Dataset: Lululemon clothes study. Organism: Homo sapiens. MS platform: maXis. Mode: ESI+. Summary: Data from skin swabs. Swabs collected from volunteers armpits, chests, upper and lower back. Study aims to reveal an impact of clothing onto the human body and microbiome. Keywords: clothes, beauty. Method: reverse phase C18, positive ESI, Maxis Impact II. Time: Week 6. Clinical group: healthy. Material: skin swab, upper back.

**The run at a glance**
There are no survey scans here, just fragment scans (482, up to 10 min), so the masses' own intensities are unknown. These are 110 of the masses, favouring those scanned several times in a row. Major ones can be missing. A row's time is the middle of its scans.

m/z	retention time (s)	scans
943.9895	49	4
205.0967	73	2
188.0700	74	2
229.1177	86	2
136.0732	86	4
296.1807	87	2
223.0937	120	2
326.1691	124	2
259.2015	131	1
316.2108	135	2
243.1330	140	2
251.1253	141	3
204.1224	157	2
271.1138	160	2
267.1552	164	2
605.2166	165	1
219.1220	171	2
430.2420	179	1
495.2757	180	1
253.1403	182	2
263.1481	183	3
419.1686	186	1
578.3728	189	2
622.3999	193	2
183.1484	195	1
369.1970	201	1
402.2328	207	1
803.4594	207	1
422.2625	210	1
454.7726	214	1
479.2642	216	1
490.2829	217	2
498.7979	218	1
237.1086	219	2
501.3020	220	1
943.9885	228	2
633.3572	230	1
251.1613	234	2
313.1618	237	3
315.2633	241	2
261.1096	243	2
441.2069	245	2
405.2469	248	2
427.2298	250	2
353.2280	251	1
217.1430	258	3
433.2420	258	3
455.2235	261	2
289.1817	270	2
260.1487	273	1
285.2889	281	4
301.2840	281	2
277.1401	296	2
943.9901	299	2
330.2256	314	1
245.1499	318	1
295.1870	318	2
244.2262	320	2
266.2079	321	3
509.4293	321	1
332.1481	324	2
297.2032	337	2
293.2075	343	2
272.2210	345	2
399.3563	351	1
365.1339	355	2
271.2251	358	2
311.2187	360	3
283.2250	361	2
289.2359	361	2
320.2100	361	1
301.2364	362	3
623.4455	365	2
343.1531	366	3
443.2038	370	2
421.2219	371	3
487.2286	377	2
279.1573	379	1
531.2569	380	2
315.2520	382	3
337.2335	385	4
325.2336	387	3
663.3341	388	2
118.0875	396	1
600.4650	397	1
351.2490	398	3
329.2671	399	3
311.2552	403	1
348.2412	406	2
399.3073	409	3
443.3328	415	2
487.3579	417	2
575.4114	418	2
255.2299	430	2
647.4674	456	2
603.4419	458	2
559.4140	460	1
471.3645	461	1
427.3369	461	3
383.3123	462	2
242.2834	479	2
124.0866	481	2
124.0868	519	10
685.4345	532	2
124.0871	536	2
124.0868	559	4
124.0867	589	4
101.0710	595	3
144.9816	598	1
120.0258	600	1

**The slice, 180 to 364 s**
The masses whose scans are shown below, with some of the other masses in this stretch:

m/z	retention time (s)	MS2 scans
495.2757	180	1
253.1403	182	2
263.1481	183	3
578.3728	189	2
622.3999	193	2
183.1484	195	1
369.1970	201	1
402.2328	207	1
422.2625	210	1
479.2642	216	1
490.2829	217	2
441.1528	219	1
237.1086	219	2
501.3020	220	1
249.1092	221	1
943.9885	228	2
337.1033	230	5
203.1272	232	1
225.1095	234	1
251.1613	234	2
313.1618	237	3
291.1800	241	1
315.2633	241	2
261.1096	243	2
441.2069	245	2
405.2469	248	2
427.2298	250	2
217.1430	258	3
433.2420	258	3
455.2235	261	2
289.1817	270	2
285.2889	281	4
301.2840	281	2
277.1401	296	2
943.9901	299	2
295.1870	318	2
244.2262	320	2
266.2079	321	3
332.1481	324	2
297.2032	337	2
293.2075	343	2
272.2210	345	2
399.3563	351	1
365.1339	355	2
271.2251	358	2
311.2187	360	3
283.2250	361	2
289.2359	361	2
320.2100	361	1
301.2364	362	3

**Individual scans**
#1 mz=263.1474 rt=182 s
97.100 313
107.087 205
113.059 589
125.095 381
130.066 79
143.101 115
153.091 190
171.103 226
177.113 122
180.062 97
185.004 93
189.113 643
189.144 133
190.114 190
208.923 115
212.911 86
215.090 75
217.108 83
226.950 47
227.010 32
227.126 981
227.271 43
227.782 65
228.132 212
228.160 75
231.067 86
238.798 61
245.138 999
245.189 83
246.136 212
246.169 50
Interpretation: Tentative composition C12H23O6+.
Peak assignments:
m/z 245.138 C12H21O5+ (H2O lost)
m/z 227.126 C12H19O4+ (2 H2O lost)
m/z 217.108 C10H17O5+ (C2H6O lost)
m/z 215.090 C10H15O5+
m/z 189.113 C9H17O4+ (C3H6O2 lost)
m/z 177.113 C8H17O4+ (C4H6O2 lost)
m/z 171.103 C9H15O3+ (C3H8O3 lost)
m/z 153.091 C9H13O2+
m/z 125.095 C8H13O+
m/z 113.059 C6H9O2+
m/z 107.087 C8H11+
m/z 97.100 C7H13+

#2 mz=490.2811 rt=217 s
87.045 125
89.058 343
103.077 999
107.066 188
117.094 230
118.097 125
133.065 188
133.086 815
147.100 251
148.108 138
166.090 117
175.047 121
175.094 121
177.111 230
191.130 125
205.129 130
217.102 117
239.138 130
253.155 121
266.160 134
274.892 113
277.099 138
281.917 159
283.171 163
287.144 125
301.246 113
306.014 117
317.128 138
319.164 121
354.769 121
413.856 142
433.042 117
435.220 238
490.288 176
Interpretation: Small ions: 118.097 C4H12N3O+, 87.045 C4H7O2+. No formula scored well. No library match.

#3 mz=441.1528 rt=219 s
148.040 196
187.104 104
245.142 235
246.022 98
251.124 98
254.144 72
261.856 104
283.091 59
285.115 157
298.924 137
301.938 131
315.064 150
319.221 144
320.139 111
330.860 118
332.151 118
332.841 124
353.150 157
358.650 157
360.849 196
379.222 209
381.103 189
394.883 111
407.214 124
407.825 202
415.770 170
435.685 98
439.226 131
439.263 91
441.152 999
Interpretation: Tentative composition C22H26NaO8+. This ion alone may not settle the call. Some main peaks are unassigned, so the spectrum may be mixed.

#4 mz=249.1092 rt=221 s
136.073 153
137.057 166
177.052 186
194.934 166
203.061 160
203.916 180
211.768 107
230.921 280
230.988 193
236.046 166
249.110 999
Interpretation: Tentative composition C12H18NaO4+. This ion alone may not settle the call.

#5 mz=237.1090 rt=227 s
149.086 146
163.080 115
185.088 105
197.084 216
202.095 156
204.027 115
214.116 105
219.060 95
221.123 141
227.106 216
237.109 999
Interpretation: Ion formula C11H18NaO4+; adduct and structure open. This ion alone may not settle the call. Some main peaks are unassigned, so the spectrum may be mixed.

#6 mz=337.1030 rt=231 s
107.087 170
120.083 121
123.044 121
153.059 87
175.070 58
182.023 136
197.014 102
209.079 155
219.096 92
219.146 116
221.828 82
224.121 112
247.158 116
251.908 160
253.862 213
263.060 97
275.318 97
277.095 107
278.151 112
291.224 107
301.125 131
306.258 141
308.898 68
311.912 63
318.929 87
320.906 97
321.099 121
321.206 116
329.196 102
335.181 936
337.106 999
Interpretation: Tentative composition C18H18NaO5+. This ion alone may not settle the call.

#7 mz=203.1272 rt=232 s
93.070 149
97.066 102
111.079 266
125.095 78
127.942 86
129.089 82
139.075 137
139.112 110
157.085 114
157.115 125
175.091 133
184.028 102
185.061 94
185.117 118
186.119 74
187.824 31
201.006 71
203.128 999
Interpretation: Ion formula C10H19O4+; adduct and structure open.
Chance of each structure for C10H18O4 [M+H]+:
8-ethoxy-8-oxooctanoic acid, CCOC(=O)CCCCCCC(=O)O, p=14%
7-ethoxy-2-methyl-7-oxoheptanoic acid, CCOC(=O)CCCCC(C)C(=O)O, p=5%
7-ethoxy-6-methyl-7-oxoheptanoic acid, CCOC(=O)C(C)CCCCC(=O)O, p=4%
other, p=77%
Peak assignments:
m/z 203.128 C10H19O4+ (precursor)
m/z 185.117 C10H17O3+ (H2O lost)
m/z 157.085 C8H13O3+ (C2H6O lost)
m/z 139.112 C9H15O+ (CH2O2 + H2O lost)
m/z 139.075 C8H11O2+
m/z 125.095 C8H13O+ (C2H6O3 lost)
m/z 111.079 C7H11O+ (C3H8O3 lost)
m/z 97.066 C6H9O+
m/z 93.070 C7H9+

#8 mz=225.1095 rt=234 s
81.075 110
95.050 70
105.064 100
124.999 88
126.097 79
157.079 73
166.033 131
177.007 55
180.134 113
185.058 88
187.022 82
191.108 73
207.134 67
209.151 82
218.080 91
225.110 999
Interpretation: Tentative composition C10H18NaO4+. This ion alone may not settle the call.

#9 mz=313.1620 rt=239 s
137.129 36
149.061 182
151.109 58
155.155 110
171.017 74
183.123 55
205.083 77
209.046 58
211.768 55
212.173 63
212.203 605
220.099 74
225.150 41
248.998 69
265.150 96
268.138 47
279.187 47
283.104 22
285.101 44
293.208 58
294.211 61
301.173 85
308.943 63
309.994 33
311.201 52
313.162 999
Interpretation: Ion formula C14H26NaO6+; adduct and structure open. This ion alone may not settle the call.

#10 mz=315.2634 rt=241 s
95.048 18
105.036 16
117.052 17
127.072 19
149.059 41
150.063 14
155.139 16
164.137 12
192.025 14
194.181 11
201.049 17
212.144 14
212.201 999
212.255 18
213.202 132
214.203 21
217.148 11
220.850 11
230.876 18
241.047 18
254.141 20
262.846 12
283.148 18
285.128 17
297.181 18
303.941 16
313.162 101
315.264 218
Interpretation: Ion formula C17H35N2O3+; adduct and structure open. A better scan would help confirm this.
Chance of each structure for C17H34N2O3 [M+H]+:
2-[3-(decanoylamino)propyl-dimethylazaniumyl]acetate, CCCCCCCCCC(=O)NCCC[N+](C)(C)CC(=O)[O-], p=48%
other, p=52%
Peak assignments:
m/z 315.264 C17H35N2O3+ (precursor)
m/z 212.201 C13H26NO+
m/z 149.059 C9H9O2+

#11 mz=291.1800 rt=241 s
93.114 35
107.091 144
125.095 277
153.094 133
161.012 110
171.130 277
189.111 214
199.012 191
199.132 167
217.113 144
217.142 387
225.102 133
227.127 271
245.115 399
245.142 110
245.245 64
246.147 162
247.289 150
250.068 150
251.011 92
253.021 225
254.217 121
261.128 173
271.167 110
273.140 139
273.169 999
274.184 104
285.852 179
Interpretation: Ion formula C14H27O6+; adduct and structure open. A better scan would help confirm this. Some main peaks are unassigned, so the spectrum may be mixed.

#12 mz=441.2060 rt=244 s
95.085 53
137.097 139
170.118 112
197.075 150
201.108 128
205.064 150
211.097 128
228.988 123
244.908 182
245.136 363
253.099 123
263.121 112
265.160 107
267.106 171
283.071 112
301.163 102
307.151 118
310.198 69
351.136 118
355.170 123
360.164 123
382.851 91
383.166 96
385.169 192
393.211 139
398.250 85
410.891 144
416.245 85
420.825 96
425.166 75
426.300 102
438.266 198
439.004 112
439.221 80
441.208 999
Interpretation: Ion formula C20H34NaO9+; adduct and structure open. This ion alone may not settle the call.

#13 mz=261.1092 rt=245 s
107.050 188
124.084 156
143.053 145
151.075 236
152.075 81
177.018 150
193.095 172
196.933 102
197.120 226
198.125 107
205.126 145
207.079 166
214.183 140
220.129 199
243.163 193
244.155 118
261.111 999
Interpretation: Tentative composition C13H18NaO4+. This ion alone may not settle the call.

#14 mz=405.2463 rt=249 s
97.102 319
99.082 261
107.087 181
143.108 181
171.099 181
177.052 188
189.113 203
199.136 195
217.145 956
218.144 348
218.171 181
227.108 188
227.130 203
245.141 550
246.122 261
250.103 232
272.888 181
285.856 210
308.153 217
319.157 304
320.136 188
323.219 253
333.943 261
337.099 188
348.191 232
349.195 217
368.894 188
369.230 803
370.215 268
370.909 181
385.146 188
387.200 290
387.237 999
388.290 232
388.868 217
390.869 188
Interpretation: Ion formula C20H37O8+; adduct and structure open. A better scan would help confirm this.

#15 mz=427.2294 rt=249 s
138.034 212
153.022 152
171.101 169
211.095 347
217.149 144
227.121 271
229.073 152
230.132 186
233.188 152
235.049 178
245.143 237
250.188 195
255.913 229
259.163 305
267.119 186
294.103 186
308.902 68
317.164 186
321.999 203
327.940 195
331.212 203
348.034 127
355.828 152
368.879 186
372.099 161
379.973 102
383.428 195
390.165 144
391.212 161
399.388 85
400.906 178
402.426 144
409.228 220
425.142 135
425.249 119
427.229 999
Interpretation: Ion formula C20H36NaO8+; adduct and structure open. This ion alone may not settle the call. Some main peaks are unassigned, so the spectrum may be mixed.

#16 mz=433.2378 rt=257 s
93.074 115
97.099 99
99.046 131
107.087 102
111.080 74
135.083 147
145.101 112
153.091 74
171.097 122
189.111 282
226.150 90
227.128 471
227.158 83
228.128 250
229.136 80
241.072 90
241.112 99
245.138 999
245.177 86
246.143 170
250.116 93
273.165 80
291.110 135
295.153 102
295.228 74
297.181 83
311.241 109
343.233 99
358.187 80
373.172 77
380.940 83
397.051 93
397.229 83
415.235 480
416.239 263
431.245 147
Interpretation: Tentative composition C21H37O9+.
Peak assignments:
m/z 415.235 C21H35O8+ (H2O lost)
m/z 295.228 C18H31O3+
m/z 291.110 C12H19O8+
m/z 245.177 C13H25O4+
m/z 245.138 C12H21O5+
m/z 227.128 C12H19O4+
m/z 189.111 C9H17O4+
m/z 153.091 C9H13O2+
m/z 145.101 C11H13+
m/z 111.080 C7H11O+
m/z 107.087 C8H11+
m/z 99.046 C5H7O2+
m/z 97.099 C7H13+

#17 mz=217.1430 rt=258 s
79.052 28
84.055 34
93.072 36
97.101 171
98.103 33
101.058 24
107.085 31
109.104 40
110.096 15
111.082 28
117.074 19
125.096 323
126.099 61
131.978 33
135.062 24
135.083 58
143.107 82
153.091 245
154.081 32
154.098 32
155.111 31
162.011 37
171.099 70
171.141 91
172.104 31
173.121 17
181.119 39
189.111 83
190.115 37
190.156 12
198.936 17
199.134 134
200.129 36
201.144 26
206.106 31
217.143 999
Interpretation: Ion C11H21O4+, likely [M+H]+ of C11H20O4; structure open. A better scan would help confirm this.
Chance of each structure for C11H20O4 [M+H]+:
azelaic acid monoethyl ester, CCOC(=O)CCCCCCCC(=O)O, p=38%
other, p=62%
Peak assignments:
m/z 217.143 C11H21O4+ (precursor)
m/z 199.134 C11H19O3+ (H2O lost)
m/z 189.111 C9H17O4+ (C2H4 lost)
m/z 153.091 C9H13O2+
m/z 143.107 C8H15O2+ (C3H6O2 lost)
m/z 125.096 C8H13O+ (C3H8O3 lost)
m/z 111.082 C7H11O+
m/z 107.085 C8H11+
m/z 97.101 C7H13+

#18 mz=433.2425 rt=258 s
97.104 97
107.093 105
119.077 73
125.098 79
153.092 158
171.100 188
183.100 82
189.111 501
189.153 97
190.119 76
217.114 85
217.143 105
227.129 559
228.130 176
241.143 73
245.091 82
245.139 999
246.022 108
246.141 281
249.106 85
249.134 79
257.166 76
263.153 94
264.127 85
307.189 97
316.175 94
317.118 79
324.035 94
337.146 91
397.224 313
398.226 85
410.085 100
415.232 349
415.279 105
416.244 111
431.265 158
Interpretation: Tentative composition C21H37O9+.
Peak assignments:
m/z 415.232 C21H35O8+ (H2O lost)
m/z 397.224 C21H33O7+ (2 H2O lost)
m/z 337.146 C14H25O9+ (C7H12 lost)
m/z 307.189 C18H27O4+
m/z 249.134 C11H21O6+
m/z 245.139 C12H21O5+
m/z 241.143 C13H21O4+
m/z 227.129 C12H19O4+
m/z 217.143 C11H21O4+
m/z 189.111 C9H17O4+
m/z 183.100 C10H15O3+
m/z 171.100 C9H15O3+
m/z 153.092 C9H13O2+

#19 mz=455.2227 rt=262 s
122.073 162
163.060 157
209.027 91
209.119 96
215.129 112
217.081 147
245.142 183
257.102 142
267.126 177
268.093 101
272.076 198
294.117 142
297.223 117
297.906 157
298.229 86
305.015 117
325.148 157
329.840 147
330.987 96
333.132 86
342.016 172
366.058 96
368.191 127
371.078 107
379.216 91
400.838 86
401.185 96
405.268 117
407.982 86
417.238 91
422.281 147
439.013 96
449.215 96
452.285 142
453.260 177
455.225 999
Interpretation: Tentative composition C21H36NaO9+. This ion alone may not settle the call.

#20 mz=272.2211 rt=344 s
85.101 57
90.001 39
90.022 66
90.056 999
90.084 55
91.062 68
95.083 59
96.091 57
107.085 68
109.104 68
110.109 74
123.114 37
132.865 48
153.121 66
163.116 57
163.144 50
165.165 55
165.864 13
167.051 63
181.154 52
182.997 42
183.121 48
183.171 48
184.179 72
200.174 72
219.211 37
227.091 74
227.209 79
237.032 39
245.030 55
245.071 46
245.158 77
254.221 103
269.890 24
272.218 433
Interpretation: Ion C15H30NO3+, likely [M+H]+ of C15H29NO3; structure open.
Peak assignments:
m/z 165.165 C12H21+
m/z 107.085 C8H11+
m/z 90.056 C3H8NO2+
m/z 85.101 C6H13+

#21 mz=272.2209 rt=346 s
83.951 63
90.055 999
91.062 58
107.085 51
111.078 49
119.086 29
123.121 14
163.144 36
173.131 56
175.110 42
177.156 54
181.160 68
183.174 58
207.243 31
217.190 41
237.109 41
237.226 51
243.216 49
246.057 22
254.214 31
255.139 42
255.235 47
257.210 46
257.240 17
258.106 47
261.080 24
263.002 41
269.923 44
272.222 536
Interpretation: Ion C15H30NO3+, likely [M+H]+ of C15H29NO3; structure open. Class: Carboxylic acids and derivatives.
Peak assignments:
m/z 272.222 C15H30NO3+ (precursor)
m/z 183.174 C12H23O+ (C3H7NO2 lost)
m/z 181.160 C12H21O+ (C3H9NO2 lost)
m/z 173.131 C13H17+
m/z 107.085 C8H11+
m/z 90.055 C3H8NO2+

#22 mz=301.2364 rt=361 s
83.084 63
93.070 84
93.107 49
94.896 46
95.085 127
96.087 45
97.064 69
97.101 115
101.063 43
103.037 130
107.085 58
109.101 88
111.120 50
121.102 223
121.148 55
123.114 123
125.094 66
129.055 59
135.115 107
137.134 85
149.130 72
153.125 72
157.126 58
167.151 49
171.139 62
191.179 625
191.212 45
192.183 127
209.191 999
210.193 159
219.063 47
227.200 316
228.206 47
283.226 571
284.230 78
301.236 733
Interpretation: Ion formula C17H33O4+; adduct and structure open. Class: Glycerolipids.
Peak assignments:
m/z 301.236 C17H33O4+ (precursor)
m/z 283.226 C17H31O3+ (H2O lost)
m/z 227.200 C14H27O2+ (C3H6O2 lost)
m/z 209.191 C14H25O+ (C3H8O3 lost)
m/z 191.179 C14H23+
m/z 171.139 C10H19O2+
m/z 137.134 C10H17+
m/z 129.055 C6H9O3+
m/z 121.102 C9H13+
m/z 109.101 C8H13+
m/z 107.085 C8H11+
m/z 103.037 C4H7O3+
m/z 97.101 C7H13+
m/z 97.064 C6H9O+
m/z 95.085 C7H11+
m/z 93.070 C7H9+
m/z 83.084 C6H11+

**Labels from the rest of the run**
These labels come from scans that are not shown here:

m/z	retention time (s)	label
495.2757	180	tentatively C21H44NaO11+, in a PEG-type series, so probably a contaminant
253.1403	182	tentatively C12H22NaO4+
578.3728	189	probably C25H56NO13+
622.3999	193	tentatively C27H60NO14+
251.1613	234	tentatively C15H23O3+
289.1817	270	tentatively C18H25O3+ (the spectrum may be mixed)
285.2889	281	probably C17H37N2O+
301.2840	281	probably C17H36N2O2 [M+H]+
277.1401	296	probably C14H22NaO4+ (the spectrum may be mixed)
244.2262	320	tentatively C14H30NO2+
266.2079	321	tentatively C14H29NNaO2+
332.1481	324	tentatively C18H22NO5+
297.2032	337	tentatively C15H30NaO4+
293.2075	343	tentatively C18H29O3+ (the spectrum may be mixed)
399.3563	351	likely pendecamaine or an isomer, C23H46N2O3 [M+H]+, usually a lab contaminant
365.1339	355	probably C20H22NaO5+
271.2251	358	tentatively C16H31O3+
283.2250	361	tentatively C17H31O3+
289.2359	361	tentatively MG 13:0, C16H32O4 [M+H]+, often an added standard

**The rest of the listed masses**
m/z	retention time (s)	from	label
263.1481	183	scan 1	tentatively C12H23O6+
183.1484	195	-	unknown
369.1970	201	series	probably a PEG-type polymer or detergent, one of a series with steps of C2H4O
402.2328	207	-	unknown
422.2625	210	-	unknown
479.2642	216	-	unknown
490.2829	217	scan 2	unknown
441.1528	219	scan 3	tentatively C22H26NaO8+ (the spectrum may be mixed)
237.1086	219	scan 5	probably C11H18NaO4+ (the spectrum may be mixed)
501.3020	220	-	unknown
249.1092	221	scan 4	tentatively C12H18NaO4+
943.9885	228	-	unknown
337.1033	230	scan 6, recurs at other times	tentatively C18H18NaO5+ (perhaps background, or a peak's tail)
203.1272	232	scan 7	C10H19O4+
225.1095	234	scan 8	tentatively C10H18NaO4+
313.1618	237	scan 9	probably C14H26NaO6+
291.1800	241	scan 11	probably C14H27O6+ (the spectrum may be mixed)
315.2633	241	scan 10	probably C17H35N2O3+
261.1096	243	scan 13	tentatively C13H18NaO4+
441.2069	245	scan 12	probably C20H34NaO9+
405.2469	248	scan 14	probably C20H37O8+
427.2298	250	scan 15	probably C20H36NaO8+ (the spectrum may be mixed)
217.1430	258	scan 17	probably C11H20O4 [M+H]+
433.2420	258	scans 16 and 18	tentatively C21H37O9+
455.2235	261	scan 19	tentatively C21H36NaO9+
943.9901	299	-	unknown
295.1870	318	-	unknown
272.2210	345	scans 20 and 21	probably C15H29NO3 [M+H]+
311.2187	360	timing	probably [M+Na]+ of the molecule that gives 289.2359 (tentatively MG 13:0), often an added standard
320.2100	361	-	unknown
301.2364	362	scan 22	C17H33O4+

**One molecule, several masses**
- At 361 s, 2 masses probably come from one molecule, tentatively MG 13:0 (C16H32O4), often an added standard: 289.2359 [M+H]+ and 311.2187 [M+Na]+.